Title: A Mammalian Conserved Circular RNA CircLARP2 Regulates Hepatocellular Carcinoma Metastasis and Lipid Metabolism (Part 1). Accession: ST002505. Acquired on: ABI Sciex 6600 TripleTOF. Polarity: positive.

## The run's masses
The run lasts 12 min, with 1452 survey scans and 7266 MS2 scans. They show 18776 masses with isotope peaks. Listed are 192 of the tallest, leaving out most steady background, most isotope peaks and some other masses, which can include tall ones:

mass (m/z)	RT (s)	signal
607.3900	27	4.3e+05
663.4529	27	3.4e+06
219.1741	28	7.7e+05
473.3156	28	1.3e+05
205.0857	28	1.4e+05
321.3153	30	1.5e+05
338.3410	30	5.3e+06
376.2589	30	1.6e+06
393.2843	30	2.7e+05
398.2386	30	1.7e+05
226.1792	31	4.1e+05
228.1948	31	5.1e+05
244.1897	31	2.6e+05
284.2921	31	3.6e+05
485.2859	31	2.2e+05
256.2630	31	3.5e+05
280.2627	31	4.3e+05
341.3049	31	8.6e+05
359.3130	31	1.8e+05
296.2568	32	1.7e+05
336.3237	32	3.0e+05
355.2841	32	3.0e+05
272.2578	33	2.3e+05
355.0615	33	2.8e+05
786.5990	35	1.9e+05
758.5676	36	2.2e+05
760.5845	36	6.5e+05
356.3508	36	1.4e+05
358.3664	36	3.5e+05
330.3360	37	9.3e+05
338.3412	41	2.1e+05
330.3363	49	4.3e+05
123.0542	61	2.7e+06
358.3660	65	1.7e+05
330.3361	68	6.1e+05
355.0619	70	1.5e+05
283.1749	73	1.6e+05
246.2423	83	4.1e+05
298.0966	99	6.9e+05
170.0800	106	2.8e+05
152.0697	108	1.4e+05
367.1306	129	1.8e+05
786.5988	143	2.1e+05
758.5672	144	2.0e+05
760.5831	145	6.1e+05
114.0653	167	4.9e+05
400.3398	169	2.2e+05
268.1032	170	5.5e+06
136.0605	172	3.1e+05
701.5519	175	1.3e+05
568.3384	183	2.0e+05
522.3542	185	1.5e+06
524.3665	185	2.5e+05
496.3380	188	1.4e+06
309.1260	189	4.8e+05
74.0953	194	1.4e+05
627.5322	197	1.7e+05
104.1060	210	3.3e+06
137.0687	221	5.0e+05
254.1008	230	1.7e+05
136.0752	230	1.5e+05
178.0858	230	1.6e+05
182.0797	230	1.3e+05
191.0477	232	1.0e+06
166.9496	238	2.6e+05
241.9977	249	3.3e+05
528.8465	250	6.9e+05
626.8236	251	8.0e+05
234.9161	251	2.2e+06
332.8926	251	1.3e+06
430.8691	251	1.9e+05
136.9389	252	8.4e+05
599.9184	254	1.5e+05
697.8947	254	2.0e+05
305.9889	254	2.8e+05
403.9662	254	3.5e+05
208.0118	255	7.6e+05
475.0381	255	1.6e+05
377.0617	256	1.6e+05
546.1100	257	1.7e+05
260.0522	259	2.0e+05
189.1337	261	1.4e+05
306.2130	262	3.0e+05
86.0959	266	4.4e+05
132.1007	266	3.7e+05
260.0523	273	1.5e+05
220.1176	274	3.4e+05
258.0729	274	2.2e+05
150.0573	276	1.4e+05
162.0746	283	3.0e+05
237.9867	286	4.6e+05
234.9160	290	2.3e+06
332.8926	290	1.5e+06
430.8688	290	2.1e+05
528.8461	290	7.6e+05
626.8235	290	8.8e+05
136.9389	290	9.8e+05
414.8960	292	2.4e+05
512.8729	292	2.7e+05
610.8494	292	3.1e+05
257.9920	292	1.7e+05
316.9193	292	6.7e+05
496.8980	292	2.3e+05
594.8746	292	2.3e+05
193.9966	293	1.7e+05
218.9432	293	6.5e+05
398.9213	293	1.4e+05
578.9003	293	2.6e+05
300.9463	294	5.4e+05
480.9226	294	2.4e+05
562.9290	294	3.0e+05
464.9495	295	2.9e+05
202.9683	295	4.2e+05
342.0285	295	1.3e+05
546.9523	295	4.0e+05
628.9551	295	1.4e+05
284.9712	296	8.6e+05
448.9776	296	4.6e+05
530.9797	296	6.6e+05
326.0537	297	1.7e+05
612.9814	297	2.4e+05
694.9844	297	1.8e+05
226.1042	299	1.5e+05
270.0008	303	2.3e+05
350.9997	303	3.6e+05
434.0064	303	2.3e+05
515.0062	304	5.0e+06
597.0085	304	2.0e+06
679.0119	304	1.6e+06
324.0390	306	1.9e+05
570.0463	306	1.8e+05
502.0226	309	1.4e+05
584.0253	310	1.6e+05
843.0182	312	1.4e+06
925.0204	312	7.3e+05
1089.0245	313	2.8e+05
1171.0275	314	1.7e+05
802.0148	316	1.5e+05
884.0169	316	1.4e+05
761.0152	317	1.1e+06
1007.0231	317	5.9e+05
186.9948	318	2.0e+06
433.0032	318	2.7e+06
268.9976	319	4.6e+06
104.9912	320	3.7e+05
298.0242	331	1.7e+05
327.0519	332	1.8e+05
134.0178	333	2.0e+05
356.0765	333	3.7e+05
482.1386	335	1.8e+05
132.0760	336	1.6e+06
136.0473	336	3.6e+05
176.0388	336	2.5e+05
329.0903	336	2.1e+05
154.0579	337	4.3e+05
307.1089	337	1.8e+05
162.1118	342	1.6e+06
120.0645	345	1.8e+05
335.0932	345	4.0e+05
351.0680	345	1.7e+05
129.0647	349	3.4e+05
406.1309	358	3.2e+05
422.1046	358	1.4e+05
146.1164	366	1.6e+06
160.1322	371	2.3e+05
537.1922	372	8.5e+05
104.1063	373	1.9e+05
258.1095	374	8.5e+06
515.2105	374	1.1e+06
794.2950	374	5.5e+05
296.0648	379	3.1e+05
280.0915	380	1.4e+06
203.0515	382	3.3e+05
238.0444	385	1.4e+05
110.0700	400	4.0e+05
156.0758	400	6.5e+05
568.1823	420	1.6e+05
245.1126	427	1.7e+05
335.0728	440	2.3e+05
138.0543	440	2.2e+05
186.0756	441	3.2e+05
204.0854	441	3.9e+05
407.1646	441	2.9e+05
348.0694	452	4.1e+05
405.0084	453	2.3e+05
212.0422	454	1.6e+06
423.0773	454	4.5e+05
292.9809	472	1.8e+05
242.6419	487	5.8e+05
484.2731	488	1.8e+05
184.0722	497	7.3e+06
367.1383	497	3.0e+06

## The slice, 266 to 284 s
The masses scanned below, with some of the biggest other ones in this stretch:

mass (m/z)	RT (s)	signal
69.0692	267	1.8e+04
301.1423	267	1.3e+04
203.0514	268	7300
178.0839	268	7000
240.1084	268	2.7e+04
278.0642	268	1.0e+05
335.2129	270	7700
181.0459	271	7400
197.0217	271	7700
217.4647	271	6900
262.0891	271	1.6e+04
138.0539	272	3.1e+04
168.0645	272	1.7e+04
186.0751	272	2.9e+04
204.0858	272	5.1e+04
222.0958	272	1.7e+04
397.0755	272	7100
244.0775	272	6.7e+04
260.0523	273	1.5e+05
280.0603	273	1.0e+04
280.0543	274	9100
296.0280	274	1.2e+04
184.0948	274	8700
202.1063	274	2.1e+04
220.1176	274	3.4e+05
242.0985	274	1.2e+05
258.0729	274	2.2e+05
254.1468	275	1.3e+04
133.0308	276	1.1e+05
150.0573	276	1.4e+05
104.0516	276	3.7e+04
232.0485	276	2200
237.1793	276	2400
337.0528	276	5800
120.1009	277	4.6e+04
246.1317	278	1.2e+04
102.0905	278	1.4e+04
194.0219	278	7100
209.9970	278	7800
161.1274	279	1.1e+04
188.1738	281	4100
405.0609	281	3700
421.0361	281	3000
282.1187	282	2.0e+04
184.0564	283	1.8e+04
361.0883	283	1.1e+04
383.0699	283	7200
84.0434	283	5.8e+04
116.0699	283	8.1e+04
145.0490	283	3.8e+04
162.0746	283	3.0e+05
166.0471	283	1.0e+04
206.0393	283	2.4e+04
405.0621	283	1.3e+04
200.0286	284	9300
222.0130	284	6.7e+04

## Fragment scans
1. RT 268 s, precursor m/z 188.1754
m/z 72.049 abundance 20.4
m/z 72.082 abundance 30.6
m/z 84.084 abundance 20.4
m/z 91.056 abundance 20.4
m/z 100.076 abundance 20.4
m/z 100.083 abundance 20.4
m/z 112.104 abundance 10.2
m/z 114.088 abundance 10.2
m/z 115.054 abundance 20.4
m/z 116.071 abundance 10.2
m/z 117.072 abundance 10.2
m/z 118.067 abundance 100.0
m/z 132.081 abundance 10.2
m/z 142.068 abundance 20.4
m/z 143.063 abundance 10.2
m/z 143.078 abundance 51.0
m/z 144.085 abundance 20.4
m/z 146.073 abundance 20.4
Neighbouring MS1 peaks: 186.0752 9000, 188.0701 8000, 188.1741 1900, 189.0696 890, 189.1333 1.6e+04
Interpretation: Ion formula probably C9H22N3O+. This scan alone may not settle the call. Much of the strong signal is not assigned to this ion. The spectrum may be mixed.

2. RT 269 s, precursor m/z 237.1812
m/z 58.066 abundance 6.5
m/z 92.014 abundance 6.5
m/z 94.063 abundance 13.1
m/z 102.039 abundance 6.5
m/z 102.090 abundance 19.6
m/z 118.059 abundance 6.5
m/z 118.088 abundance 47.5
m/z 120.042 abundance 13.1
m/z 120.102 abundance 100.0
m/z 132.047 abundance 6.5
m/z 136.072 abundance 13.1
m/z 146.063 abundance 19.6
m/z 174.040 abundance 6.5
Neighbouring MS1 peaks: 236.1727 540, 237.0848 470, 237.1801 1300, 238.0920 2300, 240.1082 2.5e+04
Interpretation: Ion formula probably C10H25N2O4+. This spectrum alone may not be enough to confirm it. (p = 0.69).
Peak formulas, by exact mass:
58.066 C3H8N+
102.090 C5H12NO+
120.102 C5H14NO2+

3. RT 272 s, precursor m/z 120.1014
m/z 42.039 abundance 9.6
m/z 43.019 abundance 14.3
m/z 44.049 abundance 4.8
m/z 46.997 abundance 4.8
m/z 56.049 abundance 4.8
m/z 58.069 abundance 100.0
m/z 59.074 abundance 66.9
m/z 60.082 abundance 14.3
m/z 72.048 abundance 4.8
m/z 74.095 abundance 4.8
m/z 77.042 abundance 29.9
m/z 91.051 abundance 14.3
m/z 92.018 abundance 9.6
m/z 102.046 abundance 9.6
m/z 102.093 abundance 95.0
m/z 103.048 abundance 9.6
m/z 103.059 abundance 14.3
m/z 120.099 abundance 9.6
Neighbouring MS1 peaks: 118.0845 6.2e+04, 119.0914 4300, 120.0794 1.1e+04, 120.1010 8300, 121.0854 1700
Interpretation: The ion is C5H14NO2+. This scan alone may not settle the call. Much of the strong signal is not assigned to this ion. The spectrum may be mixed.

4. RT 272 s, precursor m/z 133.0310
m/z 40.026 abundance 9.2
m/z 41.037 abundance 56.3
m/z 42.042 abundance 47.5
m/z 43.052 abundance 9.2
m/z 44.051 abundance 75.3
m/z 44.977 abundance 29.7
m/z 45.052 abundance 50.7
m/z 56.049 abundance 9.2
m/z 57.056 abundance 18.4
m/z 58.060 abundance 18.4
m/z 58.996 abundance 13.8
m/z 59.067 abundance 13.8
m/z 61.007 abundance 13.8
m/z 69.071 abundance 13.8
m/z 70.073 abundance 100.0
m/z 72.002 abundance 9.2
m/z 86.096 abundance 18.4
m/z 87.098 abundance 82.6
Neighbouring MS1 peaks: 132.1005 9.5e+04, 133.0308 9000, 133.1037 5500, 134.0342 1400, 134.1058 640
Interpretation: Fragments with one fitting formula: 69.071 C5H9+, 56.049 C3H6N+, 41.037 C3H5+. No formula scored well. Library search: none.

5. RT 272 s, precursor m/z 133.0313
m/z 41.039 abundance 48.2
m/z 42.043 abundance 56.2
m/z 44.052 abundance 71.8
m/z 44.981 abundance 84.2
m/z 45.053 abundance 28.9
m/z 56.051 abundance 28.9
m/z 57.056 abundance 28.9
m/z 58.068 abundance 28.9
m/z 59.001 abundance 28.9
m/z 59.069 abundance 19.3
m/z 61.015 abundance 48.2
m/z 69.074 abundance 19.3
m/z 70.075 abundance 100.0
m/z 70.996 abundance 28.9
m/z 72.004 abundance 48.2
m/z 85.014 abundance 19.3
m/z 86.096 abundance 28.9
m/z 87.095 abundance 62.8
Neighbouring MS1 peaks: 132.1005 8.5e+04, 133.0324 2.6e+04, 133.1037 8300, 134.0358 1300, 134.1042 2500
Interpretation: Fragments with one fitting formula: 41.039 C3H5+. No formula scored well. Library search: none.

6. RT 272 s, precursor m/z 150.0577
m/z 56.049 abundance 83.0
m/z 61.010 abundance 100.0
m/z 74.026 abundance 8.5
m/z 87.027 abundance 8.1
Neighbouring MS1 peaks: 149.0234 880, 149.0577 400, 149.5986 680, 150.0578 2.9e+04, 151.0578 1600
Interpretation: Putatively Methionine (C5H11NO2S, [M+H]+): CSCCC(N)C(=O)O. (Organic acids and derivatives / Carboxylic acids and derivatives).
Peak formulas, by exact mass:
56.049 C3H6N+
61.010 C2H5S+
87.027 C4H7S+

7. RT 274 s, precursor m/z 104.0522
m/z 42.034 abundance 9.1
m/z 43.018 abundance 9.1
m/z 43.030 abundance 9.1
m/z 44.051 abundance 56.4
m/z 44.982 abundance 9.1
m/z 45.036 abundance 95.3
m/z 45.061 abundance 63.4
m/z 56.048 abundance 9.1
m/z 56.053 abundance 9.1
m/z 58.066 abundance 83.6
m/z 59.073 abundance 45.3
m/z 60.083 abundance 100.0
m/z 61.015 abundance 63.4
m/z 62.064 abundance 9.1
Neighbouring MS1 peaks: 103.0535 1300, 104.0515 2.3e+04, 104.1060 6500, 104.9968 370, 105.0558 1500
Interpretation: The ion is C4H10NS+. This scan alone may not settle the call. Much of the strong signal is not assigned to this ion.

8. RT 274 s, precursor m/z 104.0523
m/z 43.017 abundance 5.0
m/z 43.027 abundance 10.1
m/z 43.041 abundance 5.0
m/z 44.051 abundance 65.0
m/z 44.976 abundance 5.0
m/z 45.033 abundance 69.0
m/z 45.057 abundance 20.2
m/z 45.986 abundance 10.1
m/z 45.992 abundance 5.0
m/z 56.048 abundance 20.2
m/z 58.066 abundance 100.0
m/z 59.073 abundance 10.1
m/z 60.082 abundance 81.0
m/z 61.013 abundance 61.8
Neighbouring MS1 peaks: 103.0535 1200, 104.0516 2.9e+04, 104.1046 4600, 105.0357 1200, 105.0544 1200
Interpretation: Ion C4H10NS+, likely [M+H]+ of C4H9NS; structure open. (p = 0.93).
Peak formulas, by exact mass:
44.051 C2H6N+
56.048 C3H6N+
58.066 C3H8N+
60.082 C3H10N+
Structure candidates for C4H9NS [M+H]+, most likely first:
Thiomorpholine, C1CSCCN1: 0.27
2-methyl-1,3-thiazolidine, CC1NCCS1: 0.05
something else: 0.68

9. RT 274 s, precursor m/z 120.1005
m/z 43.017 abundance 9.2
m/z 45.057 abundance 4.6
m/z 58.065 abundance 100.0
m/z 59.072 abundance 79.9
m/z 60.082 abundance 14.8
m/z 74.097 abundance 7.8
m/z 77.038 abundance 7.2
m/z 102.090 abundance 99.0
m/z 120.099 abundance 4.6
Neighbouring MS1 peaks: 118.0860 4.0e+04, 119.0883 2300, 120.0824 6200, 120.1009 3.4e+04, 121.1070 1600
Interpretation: The ion is C5H14NO2+. (p = 1.00).
Peak formulas, by exact mass:
43.017 C2H3O+
58.065 C3H8N+
60.082 C3H10N+
74.097 C4H12N+
102.090 C5H12NO+
Structure candidates for C5H13NO2 [M+H]+, most likely first:
1-hydroxy-2-(trimethylazaniumyl)ethanolate, C[N+](C)(C)CC([O-])O: 0.31
something else: 0.69

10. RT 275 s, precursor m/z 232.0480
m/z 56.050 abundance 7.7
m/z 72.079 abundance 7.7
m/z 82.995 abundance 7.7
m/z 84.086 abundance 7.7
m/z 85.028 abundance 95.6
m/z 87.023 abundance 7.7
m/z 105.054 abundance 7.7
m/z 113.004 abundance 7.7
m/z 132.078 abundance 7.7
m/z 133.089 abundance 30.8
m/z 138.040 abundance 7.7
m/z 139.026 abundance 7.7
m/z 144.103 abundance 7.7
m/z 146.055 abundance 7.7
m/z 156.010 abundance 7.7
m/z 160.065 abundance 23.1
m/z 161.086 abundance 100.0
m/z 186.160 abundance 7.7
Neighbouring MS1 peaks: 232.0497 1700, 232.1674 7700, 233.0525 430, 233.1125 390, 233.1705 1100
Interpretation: Fragments with one fitting formula: 105.054 C4H9O3+, 56.050 C3H6N+. No formula scored well. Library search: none. The spectrum may be mixed.

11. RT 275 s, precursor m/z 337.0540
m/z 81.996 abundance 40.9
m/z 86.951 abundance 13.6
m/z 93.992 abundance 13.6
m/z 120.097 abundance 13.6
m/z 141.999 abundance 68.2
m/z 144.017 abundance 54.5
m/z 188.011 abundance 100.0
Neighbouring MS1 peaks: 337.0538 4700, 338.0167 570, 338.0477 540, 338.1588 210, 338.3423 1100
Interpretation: Formula candidates: C9H14N4O8P+ 0.16. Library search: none.

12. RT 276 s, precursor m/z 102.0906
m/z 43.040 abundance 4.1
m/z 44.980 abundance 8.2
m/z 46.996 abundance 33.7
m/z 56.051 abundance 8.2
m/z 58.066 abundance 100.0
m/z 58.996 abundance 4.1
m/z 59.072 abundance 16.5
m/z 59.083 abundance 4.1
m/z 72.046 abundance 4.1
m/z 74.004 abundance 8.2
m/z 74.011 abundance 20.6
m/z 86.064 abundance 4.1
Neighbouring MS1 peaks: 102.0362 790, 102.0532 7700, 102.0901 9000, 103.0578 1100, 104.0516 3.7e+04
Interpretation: Appears at about the same time as scan 9, whose fragments include this mass, so it may be a piece broken off in the ion source. Going by this scan only: Ion formula probably C5H12NO+. Another ion of the same compound would help confirm this. (p = 0.83).
Peak formulas, by exact mass:
58.066 C3H8N+

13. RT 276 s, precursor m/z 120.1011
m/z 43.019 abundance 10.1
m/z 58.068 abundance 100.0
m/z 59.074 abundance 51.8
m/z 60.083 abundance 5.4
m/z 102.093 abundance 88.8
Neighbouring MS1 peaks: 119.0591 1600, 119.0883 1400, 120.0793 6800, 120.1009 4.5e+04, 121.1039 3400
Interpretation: The ion is C5H14NO2+. This scan alone may not settle the call. (p = 0.97).
Peak formulas, by exact mass:
43.019 C2H3O+
102.093 C5H12NO+
Structure candidates for C5H13NO2 [M+H]+, most likely first:
1-hydroxy-2-(trimethylazaniumyl)ethanolate, C[N+](C)(C)CC([O-])O: 0.17
something else: 0.83

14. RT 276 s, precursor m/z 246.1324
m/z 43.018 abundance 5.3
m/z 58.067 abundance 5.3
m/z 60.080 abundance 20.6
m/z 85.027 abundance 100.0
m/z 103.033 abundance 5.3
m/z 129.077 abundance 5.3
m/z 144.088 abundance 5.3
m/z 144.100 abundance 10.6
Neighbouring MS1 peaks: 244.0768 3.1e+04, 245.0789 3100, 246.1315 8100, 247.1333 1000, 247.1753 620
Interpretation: Fragments with one fitting formula: 60.080 C3H10N+, 43.018 C2H3O+. No formula scored well. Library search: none.

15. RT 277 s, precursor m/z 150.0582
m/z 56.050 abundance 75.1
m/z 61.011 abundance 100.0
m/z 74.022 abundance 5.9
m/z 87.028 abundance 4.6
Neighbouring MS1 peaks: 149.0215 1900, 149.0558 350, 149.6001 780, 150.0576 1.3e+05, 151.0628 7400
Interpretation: [M+H]+, C5H11NO2S, CSCCC(N)C(=O)O, Methionine [level 2]. Belongs to Organic acids and derivatives > Carboxylic acids and derivatives.
Peak formulas, by exact mass:
56.050 C3H6N+
61.011 C2H5S+

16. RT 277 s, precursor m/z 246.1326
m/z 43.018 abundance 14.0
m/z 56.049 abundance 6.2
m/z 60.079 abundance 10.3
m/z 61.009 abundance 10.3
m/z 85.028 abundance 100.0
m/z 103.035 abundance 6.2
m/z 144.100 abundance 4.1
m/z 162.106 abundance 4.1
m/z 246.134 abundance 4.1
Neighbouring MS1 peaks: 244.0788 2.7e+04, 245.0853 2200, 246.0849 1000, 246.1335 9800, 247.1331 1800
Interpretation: CAR 4:1;O, C11H19NO5, [M+H]+; acylcarnitine by its class-specific fragments.
Peak formulas, by exact mass:
43.018 C2H3O+
56.049 C3H6N+
85.028 C4H5O2+
246.134 C11H20NO5+ precursor

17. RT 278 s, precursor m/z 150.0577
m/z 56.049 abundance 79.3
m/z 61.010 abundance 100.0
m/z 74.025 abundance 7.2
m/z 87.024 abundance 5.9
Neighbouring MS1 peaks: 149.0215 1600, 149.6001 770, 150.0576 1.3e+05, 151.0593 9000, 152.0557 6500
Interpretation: Putatively Methionine (C5H11NO2S, [M+H]+): CSCCC(N)C(=O)O. Belongs to Organic acids and derivatives / Carboxylic acids and derivatives.
Peak formulas, by exact mass:
56.049 C3H6N+
61.010 C2H5S+

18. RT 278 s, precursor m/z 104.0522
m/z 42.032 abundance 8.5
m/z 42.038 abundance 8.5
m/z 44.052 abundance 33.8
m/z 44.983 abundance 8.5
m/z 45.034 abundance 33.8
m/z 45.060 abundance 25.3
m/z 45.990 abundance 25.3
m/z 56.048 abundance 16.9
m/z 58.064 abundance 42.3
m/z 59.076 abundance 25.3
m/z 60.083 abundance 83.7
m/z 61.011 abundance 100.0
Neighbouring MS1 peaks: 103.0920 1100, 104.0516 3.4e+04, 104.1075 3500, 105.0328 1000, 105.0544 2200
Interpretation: The ion is C4H10NS+. This scan alone may not settle the call. Much of the strong signal is not assigned to this ion.

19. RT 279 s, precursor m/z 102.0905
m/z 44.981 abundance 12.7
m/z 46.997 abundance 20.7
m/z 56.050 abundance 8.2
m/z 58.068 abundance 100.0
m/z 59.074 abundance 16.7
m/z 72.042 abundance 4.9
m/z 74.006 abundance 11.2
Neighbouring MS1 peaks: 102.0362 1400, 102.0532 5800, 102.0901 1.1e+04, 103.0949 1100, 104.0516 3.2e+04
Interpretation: Elutes with scan 9, which has this ion among its fragments, so it may be a piece broken off in the ion source. From this scan alone: Ion formula probably C5H12NO+. Another ion of the same compound would help confirm this. Much of the strong signal is not assigned to this ion.

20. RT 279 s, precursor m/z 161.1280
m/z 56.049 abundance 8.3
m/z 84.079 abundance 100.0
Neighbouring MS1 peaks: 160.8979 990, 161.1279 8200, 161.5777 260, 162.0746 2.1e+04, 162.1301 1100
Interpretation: The ion is C7H17N2O2+. (p = 1.00). Likely class: Carboxylic acids and derivatives.
Peak formulas, by exact mass:
56.049 C3H6N+
84.079 C5H10N+

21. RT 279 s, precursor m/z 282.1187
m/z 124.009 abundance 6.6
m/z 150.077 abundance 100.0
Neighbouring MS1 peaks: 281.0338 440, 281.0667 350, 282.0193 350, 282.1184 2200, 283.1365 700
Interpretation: Ion formula probably C11H16N5O4+. (p = 0.71)

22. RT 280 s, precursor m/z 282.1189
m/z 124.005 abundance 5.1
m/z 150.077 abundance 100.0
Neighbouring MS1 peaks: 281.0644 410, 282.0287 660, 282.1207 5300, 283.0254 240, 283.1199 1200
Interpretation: The ion is C11H16N5O4+. (p = 0.96) Likely class: Purine nucleosides.

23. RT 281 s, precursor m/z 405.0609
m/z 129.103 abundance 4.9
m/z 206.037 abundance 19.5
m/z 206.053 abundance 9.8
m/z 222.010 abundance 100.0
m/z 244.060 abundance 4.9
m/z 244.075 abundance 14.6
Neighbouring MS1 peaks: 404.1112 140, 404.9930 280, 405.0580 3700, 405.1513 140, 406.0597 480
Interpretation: Formula candidates: C14H17N2O10S+ 0.13. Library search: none.

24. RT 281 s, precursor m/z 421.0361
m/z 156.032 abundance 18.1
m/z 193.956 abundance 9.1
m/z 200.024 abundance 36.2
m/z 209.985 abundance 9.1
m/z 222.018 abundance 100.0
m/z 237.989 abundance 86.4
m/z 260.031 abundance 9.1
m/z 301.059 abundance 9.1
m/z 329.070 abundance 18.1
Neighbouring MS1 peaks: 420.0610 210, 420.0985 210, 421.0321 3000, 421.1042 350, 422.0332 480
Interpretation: Formula candidates: C14H17N2O9S2+ 0.28. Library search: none.

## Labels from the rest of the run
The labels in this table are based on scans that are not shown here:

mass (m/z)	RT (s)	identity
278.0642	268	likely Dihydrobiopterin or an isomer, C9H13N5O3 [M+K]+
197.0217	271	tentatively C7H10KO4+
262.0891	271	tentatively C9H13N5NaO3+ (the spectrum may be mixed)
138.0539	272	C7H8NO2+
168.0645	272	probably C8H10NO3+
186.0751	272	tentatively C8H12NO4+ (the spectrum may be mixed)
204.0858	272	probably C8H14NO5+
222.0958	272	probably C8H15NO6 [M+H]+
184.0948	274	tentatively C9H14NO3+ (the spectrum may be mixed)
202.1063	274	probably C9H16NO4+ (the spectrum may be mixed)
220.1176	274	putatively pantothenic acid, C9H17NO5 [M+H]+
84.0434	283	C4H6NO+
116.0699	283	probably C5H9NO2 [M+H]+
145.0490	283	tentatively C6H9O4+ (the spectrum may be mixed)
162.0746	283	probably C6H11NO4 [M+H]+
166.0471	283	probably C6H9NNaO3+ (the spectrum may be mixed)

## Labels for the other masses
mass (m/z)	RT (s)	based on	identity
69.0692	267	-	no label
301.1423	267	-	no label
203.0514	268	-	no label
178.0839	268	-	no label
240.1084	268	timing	probably [M+H]+ of the molecule that gives 278.0642 (likely Dihydrobiopterin or an isomer)
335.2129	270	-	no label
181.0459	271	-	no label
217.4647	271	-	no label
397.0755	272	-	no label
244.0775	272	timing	probably [M+Na]+ of the molecule that gives 222.0958 (C8H15NO6)
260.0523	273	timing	probably [M+K]+ of the molecule that gives 222.0958 (C8H15NO6)
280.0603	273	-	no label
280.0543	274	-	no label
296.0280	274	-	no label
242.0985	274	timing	probably [M+Na]+ of the molecule that gives 220.1176 (putatively pantothenic acid)
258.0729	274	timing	probably [M+K]+ of the molecule that gives 220.1176 (putatively pantothenic acid)
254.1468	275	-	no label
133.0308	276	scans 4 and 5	no label
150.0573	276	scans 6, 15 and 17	putatively Methionine, C5H11NO2S [M+H]+
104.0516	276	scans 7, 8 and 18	probably C4H9NS [M+H]+
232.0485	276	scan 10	no label
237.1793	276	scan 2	tentatively C10H25N2O4+
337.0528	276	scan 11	no label
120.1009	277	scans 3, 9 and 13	probably C5H14NO2+ (the spectrum may be mixed)
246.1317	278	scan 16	CAR 4:1;O, C11H19NO5 [M+H]+
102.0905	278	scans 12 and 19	tentatively C5H12NO+
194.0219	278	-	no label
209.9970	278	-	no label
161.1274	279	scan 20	C7H17N2O2+
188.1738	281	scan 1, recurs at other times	tentatively C9H22N3O+ (the spectrum may be mixed) (perhaps background, or a peak's tail)
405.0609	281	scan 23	no label
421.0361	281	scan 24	no label
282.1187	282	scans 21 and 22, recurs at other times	tentatively C11H16N5O4+ (perhaps background, or a peak's tail)
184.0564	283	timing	probably [M+Na]+ of the molecule that gives 162.0746 (C6H11NO4)
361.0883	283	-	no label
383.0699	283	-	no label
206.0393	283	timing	probably [M+2Na-H]+ of the molecule that gives 162.0746 (C6H11NO4)
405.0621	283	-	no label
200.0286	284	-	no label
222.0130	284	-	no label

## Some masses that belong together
- At 268 s, 2 masses probably come from one molecule, likely Dihydrobiopterin or an isomer (C9H13N5O3): 278.0642 [M+K]+ and 240.1084 [M+H]+.
- At 272 s, 3 masses probably come from one molecule, C8H15NO6: 222.0958 [M+H]+, 244.0775 [M+Na]+ and 260.0523 [M+K]+.
- At 274 s, 3 masses probably come from one molecule, putatively pantothenic acid (C9H17NO5): 220.1176 [M+H]+, 242.0985 [M+Na]+ and 258.0729 [M+K]+.
- At 283 s, 3 masses probably come from one molecule, C6H11NO4: 162.0746 [M+H]+, 184.0564 [M+Na]+ and 206.0393 [M+2Na-H]+.